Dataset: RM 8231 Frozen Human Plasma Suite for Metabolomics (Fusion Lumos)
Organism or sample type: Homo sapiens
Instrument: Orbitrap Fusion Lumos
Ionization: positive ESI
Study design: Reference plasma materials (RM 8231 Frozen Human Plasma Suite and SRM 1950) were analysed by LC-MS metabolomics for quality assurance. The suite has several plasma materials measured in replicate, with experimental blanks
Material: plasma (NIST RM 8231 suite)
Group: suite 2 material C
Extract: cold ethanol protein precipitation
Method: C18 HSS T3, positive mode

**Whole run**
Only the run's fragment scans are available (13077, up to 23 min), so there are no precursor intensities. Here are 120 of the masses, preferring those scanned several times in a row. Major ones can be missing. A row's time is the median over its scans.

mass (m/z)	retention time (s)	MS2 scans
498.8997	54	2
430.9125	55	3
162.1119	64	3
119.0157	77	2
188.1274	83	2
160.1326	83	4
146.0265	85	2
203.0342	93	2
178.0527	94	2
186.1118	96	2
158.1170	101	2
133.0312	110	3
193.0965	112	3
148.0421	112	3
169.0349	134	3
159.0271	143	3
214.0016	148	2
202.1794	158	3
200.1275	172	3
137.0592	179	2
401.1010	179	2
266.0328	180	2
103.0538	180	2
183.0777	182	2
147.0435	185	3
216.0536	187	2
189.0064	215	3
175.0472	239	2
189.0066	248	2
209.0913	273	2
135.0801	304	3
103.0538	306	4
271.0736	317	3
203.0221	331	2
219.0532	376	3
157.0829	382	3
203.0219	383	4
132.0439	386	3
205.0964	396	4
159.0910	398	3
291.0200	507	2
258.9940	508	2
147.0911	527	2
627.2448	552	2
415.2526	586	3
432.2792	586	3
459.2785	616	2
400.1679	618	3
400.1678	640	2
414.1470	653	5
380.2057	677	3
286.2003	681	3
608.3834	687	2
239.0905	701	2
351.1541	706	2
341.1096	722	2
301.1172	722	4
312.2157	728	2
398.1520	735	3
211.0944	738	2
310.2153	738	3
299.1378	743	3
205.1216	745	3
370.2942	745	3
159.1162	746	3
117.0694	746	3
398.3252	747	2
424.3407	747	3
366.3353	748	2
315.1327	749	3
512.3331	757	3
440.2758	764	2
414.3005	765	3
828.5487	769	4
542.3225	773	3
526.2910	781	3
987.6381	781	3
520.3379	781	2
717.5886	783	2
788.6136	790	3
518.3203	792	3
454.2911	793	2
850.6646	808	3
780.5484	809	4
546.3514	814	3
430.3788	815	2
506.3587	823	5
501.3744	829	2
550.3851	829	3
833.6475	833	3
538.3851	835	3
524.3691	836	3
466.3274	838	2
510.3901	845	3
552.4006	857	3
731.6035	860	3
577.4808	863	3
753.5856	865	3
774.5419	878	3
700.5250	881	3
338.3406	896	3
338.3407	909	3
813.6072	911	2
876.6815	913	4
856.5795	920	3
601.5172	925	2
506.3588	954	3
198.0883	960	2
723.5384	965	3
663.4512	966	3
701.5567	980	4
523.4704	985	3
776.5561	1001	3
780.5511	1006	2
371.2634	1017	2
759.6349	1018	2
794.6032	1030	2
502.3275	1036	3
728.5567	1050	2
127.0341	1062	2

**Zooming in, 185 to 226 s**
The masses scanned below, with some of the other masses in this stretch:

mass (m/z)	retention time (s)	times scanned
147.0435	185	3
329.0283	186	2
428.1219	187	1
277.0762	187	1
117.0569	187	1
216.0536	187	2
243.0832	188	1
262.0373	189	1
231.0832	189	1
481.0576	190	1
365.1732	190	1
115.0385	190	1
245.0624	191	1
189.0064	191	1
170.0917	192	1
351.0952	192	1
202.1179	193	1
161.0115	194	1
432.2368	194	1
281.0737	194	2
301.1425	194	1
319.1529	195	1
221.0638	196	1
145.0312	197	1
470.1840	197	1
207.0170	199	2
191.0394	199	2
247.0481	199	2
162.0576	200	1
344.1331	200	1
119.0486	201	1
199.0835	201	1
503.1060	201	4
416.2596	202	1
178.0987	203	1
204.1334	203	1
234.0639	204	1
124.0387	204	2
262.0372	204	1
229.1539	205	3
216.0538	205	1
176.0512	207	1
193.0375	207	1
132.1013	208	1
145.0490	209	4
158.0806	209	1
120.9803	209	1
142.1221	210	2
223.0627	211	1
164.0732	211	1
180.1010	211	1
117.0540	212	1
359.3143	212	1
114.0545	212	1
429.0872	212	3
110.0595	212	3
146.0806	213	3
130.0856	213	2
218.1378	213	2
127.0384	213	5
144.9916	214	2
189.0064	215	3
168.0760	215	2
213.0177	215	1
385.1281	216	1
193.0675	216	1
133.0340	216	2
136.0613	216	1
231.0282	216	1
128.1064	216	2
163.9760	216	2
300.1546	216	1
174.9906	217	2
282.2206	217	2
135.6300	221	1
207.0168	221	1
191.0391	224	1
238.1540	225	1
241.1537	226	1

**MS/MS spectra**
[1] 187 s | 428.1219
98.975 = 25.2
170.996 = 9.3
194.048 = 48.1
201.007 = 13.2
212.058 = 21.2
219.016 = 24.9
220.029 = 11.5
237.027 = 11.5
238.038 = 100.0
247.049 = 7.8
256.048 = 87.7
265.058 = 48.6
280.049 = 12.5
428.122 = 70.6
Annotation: Unassigned.

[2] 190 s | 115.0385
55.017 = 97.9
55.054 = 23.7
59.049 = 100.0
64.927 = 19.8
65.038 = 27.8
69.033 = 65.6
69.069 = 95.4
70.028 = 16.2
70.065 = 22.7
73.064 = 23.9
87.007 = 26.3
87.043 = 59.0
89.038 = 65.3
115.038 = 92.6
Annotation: Neutral losses: CO to 87.043, C2H4 to 87.007, CH2O2 to 69.033, C2H4O2 to 55.017. By mass alone: 87.043 C4H7O2+, 87.007 C3H3O3+, 70.028 C3H4NO+, 69.033 C4H5O+, 65.038 C5H5+, 59.049 C3H7O+, 55.054 C4H7+, 55.017 C3H3O+.

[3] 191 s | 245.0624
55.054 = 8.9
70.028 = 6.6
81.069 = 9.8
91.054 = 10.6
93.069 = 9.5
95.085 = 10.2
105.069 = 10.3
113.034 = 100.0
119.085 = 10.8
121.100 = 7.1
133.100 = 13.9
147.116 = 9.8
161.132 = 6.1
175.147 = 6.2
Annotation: By mass alone: 119.085 C9H11+, 113.034 C4H5N2O2+, 105.069 C8H9+, 93.069 C7H9+, 91.054 C7H7+, 81.069 C6H9+, 70.028 C3H4NO+, 55.054 C4H7+.

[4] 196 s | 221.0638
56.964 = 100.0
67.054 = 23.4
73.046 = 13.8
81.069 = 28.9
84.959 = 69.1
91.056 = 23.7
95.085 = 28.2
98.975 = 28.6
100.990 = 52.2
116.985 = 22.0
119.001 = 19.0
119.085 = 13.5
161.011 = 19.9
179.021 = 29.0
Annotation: By mass alone: 119.085 C9H11+, 95.085 C7H11+, 81.069 C6H9+, 67.054 C5H7+.

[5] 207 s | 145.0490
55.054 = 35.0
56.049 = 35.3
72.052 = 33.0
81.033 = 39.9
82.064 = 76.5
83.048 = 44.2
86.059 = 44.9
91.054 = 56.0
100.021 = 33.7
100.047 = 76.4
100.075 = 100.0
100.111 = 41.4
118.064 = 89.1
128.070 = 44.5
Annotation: Neutral losses: CH2O2 + H2O to 81.033. By mass alone: 91.054 C7H7+, 83.048 C5H7O+, 82.064 C5H8N+, 81.033 C5H5O+, 55.054 C4H7+. Often a marker: 91.054 (benzyl or tropylium); isomers are possible.

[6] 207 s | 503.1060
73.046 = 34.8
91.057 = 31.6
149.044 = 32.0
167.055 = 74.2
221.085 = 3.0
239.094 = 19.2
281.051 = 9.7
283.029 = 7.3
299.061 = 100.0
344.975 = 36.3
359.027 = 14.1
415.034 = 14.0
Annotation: Likely siloxane background ion. Confidence 0.95.

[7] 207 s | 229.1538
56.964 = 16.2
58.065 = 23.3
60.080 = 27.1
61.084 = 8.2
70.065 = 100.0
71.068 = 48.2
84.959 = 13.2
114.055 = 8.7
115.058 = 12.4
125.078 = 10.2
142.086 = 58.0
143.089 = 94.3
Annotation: [M]+ of C11H21N2O3, probably Tmap, CC(C(=O)N1CCCC1C(=O)[O-])[N+](C)(C)C. Confidence 0.78.
Possible structures for C11H20N2O3 [M]+ (probability): Tmap, CC(C(=O)N1CCCC1C(=O)[O-])[N+](C)(C)C, p=0.78; none of these, p=0.22
Peaks: 58.065 = C3H8N+; 60.080 = C3H10N+ protonated trimethylamine; 70.065 = C4H8N+ pyrrolinium (proline/pyrrolidine immonium); 114.055 = C5H8NO2+; 142.086 = C7H12NO2+

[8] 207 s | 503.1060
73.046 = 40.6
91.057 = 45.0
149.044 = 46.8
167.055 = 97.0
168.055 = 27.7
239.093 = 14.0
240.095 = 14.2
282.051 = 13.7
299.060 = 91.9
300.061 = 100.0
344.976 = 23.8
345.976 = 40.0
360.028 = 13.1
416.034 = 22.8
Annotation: Likely siloxane background ion. Confidence 0.95.

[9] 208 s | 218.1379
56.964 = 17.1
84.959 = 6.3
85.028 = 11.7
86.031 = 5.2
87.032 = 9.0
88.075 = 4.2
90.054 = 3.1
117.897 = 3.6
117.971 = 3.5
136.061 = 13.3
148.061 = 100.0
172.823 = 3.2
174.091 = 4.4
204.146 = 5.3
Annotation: Ion formula probably C10H20NO4+.

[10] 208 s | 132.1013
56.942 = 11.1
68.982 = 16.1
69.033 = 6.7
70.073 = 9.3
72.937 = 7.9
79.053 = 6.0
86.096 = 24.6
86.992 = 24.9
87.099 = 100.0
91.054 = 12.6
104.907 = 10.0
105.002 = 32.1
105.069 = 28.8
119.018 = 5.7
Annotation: The ion is C6H14NO2+. A better scan would help confirm this. Some main peaks are unassigned, so the spectrum may be mixed.

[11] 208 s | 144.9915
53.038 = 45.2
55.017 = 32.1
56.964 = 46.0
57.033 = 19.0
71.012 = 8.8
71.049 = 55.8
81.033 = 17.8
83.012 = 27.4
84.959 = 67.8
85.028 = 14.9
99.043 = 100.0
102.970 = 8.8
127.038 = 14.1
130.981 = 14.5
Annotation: By mass alone: 83.012 C4H3O2+, 71.012 C3H3O2+.

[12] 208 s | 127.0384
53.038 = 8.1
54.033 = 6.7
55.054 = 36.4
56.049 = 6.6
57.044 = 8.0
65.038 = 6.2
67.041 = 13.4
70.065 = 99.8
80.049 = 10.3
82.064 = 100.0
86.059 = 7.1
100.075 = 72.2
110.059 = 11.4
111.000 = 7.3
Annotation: By mass alone: 65.038 C5H5+, 57.044 C2H5N2+, 55.054 C4H7+, 54.033 C3H4N+, 53.038 C4H5+.

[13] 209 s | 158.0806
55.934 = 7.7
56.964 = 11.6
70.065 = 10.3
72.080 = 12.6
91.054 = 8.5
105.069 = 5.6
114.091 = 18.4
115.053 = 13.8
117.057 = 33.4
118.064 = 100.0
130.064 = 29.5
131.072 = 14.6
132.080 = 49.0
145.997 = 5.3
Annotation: The ion is C7H12NO3+. A better scan would help confirm this. Some main peaks are unassigned, so the spectrum may be mixed.

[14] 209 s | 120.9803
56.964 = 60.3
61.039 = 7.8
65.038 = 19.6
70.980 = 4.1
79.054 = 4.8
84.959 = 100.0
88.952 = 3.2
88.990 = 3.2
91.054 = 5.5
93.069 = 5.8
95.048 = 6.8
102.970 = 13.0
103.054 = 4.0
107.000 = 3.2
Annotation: Probably not a sample metabolite as such: calcium adduct ion, CaCH5O4+. Confidence 0.56.

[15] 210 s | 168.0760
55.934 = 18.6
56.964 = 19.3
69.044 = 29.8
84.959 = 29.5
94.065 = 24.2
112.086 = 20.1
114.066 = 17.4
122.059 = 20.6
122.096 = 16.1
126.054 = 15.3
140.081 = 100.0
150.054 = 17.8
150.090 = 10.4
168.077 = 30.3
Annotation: Ion formula probably C7H10N3O2+. Confidence 0.74.
Peaks: 69.044 = C3H5N2+; 94.065 = C6H8N+; 112.086 = C5H10N3+; 114.066 = C4H8N3O+; 126.054 = C6H8NO2+; 140.081 = C6H10N3O+; 168.077 = C7H10N3O2+ precursor

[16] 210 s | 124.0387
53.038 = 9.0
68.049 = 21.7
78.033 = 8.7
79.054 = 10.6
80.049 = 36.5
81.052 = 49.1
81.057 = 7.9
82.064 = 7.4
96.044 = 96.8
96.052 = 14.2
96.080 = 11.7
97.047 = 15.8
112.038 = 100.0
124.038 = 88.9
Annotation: Ion C6H6NO2+, likely [M+H]+ of C6H5NO2; structure open. Confidence 0.80.
Peaks: 53.038 = C4H5+; 68.049 = C4H6N+; 78.033 = C5H4N+; 80.049 = C5H6N+; 96.044 = C5H6NO+; 124.038 = C6H6NO2+ precursor

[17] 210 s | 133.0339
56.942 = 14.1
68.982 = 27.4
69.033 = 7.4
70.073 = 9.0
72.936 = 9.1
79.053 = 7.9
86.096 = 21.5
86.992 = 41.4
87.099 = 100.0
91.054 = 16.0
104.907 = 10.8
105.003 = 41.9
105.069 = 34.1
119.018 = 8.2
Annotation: Probably not a sample metabolite as such: magnesium adduct ion, MgC3H9O4+. A better scan would help confirm this. Confidence 0.95.

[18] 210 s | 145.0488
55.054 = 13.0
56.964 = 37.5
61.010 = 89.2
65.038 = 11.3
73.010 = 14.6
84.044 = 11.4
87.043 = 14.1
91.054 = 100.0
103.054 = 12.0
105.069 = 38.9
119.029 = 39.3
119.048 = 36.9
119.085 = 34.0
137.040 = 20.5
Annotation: The ion is C6H9O4+. A better scan would help confirm this. Some main peaks are unassigned, so the spectrum may be mixed.

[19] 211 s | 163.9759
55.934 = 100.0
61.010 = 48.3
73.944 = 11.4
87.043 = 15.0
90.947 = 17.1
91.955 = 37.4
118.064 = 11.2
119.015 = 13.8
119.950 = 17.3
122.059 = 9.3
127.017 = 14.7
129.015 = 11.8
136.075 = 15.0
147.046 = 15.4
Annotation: Probably not a sample metabolite as such: iron adduct ion, FeC3H8O4+. Confidence 0.95.

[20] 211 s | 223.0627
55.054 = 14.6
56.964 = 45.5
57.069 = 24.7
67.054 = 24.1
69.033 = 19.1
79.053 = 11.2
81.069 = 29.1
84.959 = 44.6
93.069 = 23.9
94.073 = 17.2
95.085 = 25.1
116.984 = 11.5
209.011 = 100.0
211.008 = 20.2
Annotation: By mass alone: 95.085 C7H11+, 93.069 C7H9+, 81.069 C6H9+, 79.053 C6H7+, 69.033 C4H5O+, 67.054 C5H7+, 57.069 C4H9+, 55.054 C4H7+.

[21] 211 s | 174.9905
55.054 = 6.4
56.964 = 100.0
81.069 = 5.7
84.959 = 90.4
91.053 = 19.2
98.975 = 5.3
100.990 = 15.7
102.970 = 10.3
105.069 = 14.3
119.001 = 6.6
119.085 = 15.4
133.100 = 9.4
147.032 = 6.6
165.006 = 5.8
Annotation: Probably not a sample metabolite as such: calcium adduct ion, CaC4H7O5+. A better scan would help confirm this. Confidence 0.91.

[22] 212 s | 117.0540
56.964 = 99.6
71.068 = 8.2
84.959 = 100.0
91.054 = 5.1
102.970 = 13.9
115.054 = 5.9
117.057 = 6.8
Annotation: Ion formula probably C5H9O3+. This spectrum alone may not be enough to confirm it. Some main peaks are unassigned, so the spectrum may be mixed.

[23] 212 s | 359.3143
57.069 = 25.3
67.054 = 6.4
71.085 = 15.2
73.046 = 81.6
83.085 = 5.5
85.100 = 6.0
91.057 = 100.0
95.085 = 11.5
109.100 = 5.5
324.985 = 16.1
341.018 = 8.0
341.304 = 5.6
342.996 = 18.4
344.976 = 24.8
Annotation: The ion is C21H43O4+. Some main peaks are unassigned, so the spectrum may be mixed.

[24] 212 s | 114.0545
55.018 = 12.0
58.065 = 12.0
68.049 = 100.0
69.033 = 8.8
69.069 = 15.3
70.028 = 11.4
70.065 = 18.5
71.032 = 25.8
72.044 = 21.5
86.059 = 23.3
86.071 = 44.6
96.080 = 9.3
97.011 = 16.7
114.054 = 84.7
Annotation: Ion C5H8NO2+, likely [M+H]+ of C5H7NO2; structure open. Confidence 0.87.
Peaks: 55.018 = C3H3O+; 58.065 = C3H8N+; 68.049 = C4H6N+; 69.033 = C4H5O+; 70.028 = C3H4NO+; 70.065 = C4H8N+; 72.044 = C3H6NO+; 86.059 = C4H8NO+; 114.054 = C5H8NO2+ precursor

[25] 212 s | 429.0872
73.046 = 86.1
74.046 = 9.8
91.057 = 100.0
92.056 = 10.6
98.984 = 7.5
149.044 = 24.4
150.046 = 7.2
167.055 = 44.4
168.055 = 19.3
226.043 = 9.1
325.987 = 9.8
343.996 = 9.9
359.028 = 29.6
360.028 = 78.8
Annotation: Likely siloxane background ion. A better scan would help confirm this. Confidence 0.93.

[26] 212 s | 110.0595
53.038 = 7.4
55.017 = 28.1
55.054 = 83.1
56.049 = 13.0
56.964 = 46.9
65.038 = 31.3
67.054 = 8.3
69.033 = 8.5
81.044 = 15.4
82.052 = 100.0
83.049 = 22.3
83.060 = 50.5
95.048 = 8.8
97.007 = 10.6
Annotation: The ion is C6H8NO+. A better scan would help confirm this. Some main peaks are unassigned, so the spectrum may be mixed.

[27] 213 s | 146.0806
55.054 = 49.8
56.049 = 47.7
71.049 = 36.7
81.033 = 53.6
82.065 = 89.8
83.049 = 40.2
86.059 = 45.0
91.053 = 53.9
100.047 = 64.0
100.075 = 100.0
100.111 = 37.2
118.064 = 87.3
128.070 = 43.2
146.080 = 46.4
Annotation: Ion formula probably C6H12NO3+. Confidence 0.51.
Peaks: 55.054 = C4H7+; 56.049 = C3H6N+; 71.049 = C4H7O+; 81.033 = C5H5O+; 82.065 = C5H8N+; 83.049 = C5H7O+; 86.059 = C4H8NO+; 100.075 = C5H10NO+; 128.070 = C6H10NO2+; 146.080 = C6H12NO3+ precursor

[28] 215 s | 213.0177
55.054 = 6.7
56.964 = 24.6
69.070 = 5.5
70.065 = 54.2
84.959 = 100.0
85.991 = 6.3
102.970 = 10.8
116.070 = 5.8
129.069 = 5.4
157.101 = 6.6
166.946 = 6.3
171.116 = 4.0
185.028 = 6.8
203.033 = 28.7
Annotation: No confident match or formula.

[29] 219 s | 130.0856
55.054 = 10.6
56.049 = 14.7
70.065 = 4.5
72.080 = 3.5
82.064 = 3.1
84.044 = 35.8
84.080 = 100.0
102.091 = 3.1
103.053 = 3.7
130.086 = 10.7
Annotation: The ion is C6H12NO2+. Confidence 1.00.
Peaks: 55.054 = C4H7+; 56.049 = C3H6N+; 70.065 = C4H8N+; 84.044 = C4H6NO+; 84.080 = C5H10N+; 130.086 = C6H12NO2+ precursor

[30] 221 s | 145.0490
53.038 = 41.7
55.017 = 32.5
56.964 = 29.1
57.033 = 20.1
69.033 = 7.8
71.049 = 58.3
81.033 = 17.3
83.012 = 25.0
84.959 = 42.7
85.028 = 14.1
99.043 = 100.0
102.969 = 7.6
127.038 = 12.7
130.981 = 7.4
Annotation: The ion is C6H9O4+. Confidence 1.00.
Peaks: 53.038 = C4H5+; 55.017 = C3H3O+; 57.033 = C3H5O+; 69.033 = C4H5O+; 71.049 = C4H7O+; 81.033 = C5H5O+; 83.012 = C4H3O2+; 85.028 = C4H5O2+; 99.043 = C5H7O2+; 127.038 = C6H7O3+

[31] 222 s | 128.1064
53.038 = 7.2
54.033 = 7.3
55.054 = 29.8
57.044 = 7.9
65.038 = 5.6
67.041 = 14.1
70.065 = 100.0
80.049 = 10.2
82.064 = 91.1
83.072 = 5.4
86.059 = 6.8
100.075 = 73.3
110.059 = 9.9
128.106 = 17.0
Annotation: The ion is C7H14NO+. Confidence 0.92.
Peaks: 53.038 = C4H5+; 54.033 = C3H4N+; 55.054 = C4H7+; 65.038 = C5H5+; 70.065 = C4H8N+; 80.049 = C5H6N+; 82.064 = C5H8N+; 86.059 = C4H8NO+; 100.075 = C5H10NO+; 128.106 = C7H14NO+ precursor

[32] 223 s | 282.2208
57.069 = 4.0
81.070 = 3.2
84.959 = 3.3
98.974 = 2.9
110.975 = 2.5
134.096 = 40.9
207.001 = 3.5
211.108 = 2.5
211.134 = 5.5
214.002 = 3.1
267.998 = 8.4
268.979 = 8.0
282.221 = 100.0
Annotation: The ion is C20H28N+. Confidence 0.98.
Possible structures for C20H27N [M+H]+ (probability): N-phenyl-4-(2,4,4-trimethylpentan-2-yl)aniline, CC(C)(C)CC(C)(C)c1ccc(Nc2ccccc2)cc1, p=0.14; DBDPA, CC(C)(C)c1ccc(Nc2ccc(C(C)(C)C)cc2)cc1, p=0.04; none of these, p=0.82
Peaks: 57.069 = C4H9+; 81.070 = C6H9+; 134.096 = C9H12N+; 211.134 = C15H17N+•; 282.221 = C20H28N+ precursor

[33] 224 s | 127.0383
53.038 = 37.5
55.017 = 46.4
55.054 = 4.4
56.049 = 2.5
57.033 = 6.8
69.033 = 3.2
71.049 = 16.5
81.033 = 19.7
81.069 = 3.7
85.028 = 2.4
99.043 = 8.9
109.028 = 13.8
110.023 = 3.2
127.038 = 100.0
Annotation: The ion is C6H7O3+. Confidence 0.99.
Peaks: 53.038 = C4H5+; 55.017 = C3H3O+; 55.054 = C4H7+; 57.033 = C3H5O+; 69.033 = C4H5O+; 71.049 = C4H7O+; 81.033 = C5H5O+; 85.028 = C4H5O2+; 99.043 = C5H7O2+; 109.028 = C6H5O2+; 127.038 = C6H7O3+ precursor

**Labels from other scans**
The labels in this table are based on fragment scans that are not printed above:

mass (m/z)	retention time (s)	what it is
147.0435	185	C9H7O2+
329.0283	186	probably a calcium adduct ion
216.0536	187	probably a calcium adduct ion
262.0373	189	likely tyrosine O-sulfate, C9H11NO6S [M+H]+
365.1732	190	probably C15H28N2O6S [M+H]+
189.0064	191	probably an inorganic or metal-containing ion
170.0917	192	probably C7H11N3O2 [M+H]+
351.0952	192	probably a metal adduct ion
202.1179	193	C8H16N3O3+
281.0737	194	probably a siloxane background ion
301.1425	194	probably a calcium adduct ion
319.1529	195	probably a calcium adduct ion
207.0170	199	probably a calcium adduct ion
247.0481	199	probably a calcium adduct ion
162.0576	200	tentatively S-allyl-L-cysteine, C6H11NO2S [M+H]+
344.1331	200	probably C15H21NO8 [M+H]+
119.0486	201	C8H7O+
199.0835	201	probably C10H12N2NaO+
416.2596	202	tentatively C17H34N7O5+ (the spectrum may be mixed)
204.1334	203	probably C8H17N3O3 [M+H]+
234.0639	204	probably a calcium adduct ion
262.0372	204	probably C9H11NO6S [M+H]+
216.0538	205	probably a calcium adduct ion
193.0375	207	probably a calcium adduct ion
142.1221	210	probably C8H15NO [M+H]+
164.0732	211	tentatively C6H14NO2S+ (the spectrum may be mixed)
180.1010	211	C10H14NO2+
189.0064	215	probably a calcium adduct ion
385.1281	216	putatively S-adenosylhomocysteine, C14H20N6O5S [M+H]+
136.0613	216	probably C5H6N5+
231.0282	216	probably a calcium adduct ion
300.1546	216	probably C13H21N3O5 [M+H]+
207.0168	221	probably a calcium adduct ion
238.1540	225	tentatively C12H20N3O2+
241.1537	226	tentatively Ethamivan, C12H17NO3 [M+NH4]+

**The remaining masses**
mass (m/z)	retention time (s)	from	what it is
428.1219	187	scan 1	unassigned
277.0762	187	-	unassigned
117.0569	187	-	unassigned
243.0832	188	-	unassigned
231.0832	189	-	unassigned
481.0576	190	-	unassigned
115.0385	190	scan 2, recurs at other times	unassigned (perhaps background, or a peak's tail)
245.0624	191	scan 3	unassigned
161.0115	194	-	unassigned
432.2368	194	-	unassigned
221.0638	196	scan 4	unassigned
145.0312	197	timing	probably [M+H-NH3]+ of the molecule that gives 162.0576 (tentatively S-allyl-L-cysteine)
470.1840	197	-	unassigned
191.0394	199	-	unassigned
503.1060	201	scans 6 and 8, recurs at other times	probably a siloxane background ion (perhaps background, or a peak's tail)
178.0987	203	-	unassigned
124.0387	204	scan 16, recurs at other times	probably C6H5NO2 [M+H]+ (perhaps background, or a peak's tail)
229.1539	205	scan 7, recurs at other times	likely Tmap, C11H21N2O3 [M]+ (perhaps background, or a peak's tail)
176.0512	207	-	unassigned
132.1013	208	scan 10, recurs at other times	probably C6H14NO2+ (the spectrum may be mixed) (perhaps background, or a peak's tail)
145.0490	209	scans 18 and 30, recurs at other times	probably C6H9O4+ (the spectrum may be mixed) (perhaps background, or a peak's tail)
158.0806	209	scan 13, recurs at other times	probably C7H12NO3+ (the spectrum may be mixed) (perhaps background, or a peak's tail)
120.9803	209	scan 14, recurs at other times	probably a calcium adduct ion (perhaps background, or a peak's tail)
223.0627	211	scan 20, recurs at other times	unassigned (perhaps background, or a peak's tail)
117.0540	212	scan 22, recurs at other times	tentatively C5H9O3+ (the spectrum may be mixed) (perhaps background, or a peak's tail)
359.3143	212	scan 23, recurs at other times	probably C21H43O4+ (the spectrum may be mixed) (perhaps background, or a peak's tail)
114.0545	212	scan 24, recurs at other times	probably C5H7NO2 [M+H]+ (perhaps background, or a peak's tail)
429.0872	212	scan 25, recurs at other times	probably a siloxane background ion (perhaps background, or a peak's tail)
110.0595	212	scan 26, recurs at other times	probably C6H8NO+ (the spectrum may be mixed) (perhaps background, or a peak's tail)
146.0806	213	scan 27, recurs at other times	tentatively C6H12NO3+ (perhaps background, or a peak's tail)
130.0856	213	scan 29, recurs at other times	C6H12NO2+ (perhaps background, or a peak's tail)
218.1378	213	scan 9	tentatively C10H20NO4+
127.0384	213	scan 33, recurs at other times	C6H7O3+ (perhaps background, or a peak's tail)
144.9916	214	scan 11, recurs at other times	unassigned (perhaps background, or a peak's tail)
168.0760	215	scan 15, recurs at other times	tentatively C7H10N3O2+ (perhaps background, or a peak's tail)
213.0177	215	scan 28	unassigned
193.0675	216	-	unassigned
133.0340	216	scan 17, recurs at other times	probably a magnesium adduct ion (perhaps background, or a peak's tail)
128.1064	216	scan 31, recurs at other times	C7H14NO+ (perhaps background, or a peak's tail)
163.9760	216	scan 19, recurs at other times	probably an iron adduct ion (perhaps background, or a peak's tail)
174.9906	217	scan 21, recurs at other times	probably a calcium adduct ion (perhaps background, or a peak's tail)
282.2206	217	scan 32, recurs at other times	C20H28N+ (perhaps background, or a peak's tail)
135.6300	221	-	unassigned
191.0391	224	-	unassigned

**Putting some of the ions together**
- At 200 s, 2 masses probably come from one molecule, tentatively S-allyl-L-cysteine (C6H11NO2S): 162.0576 [M+H]+ and 145.0312 [M+H-NH3]+.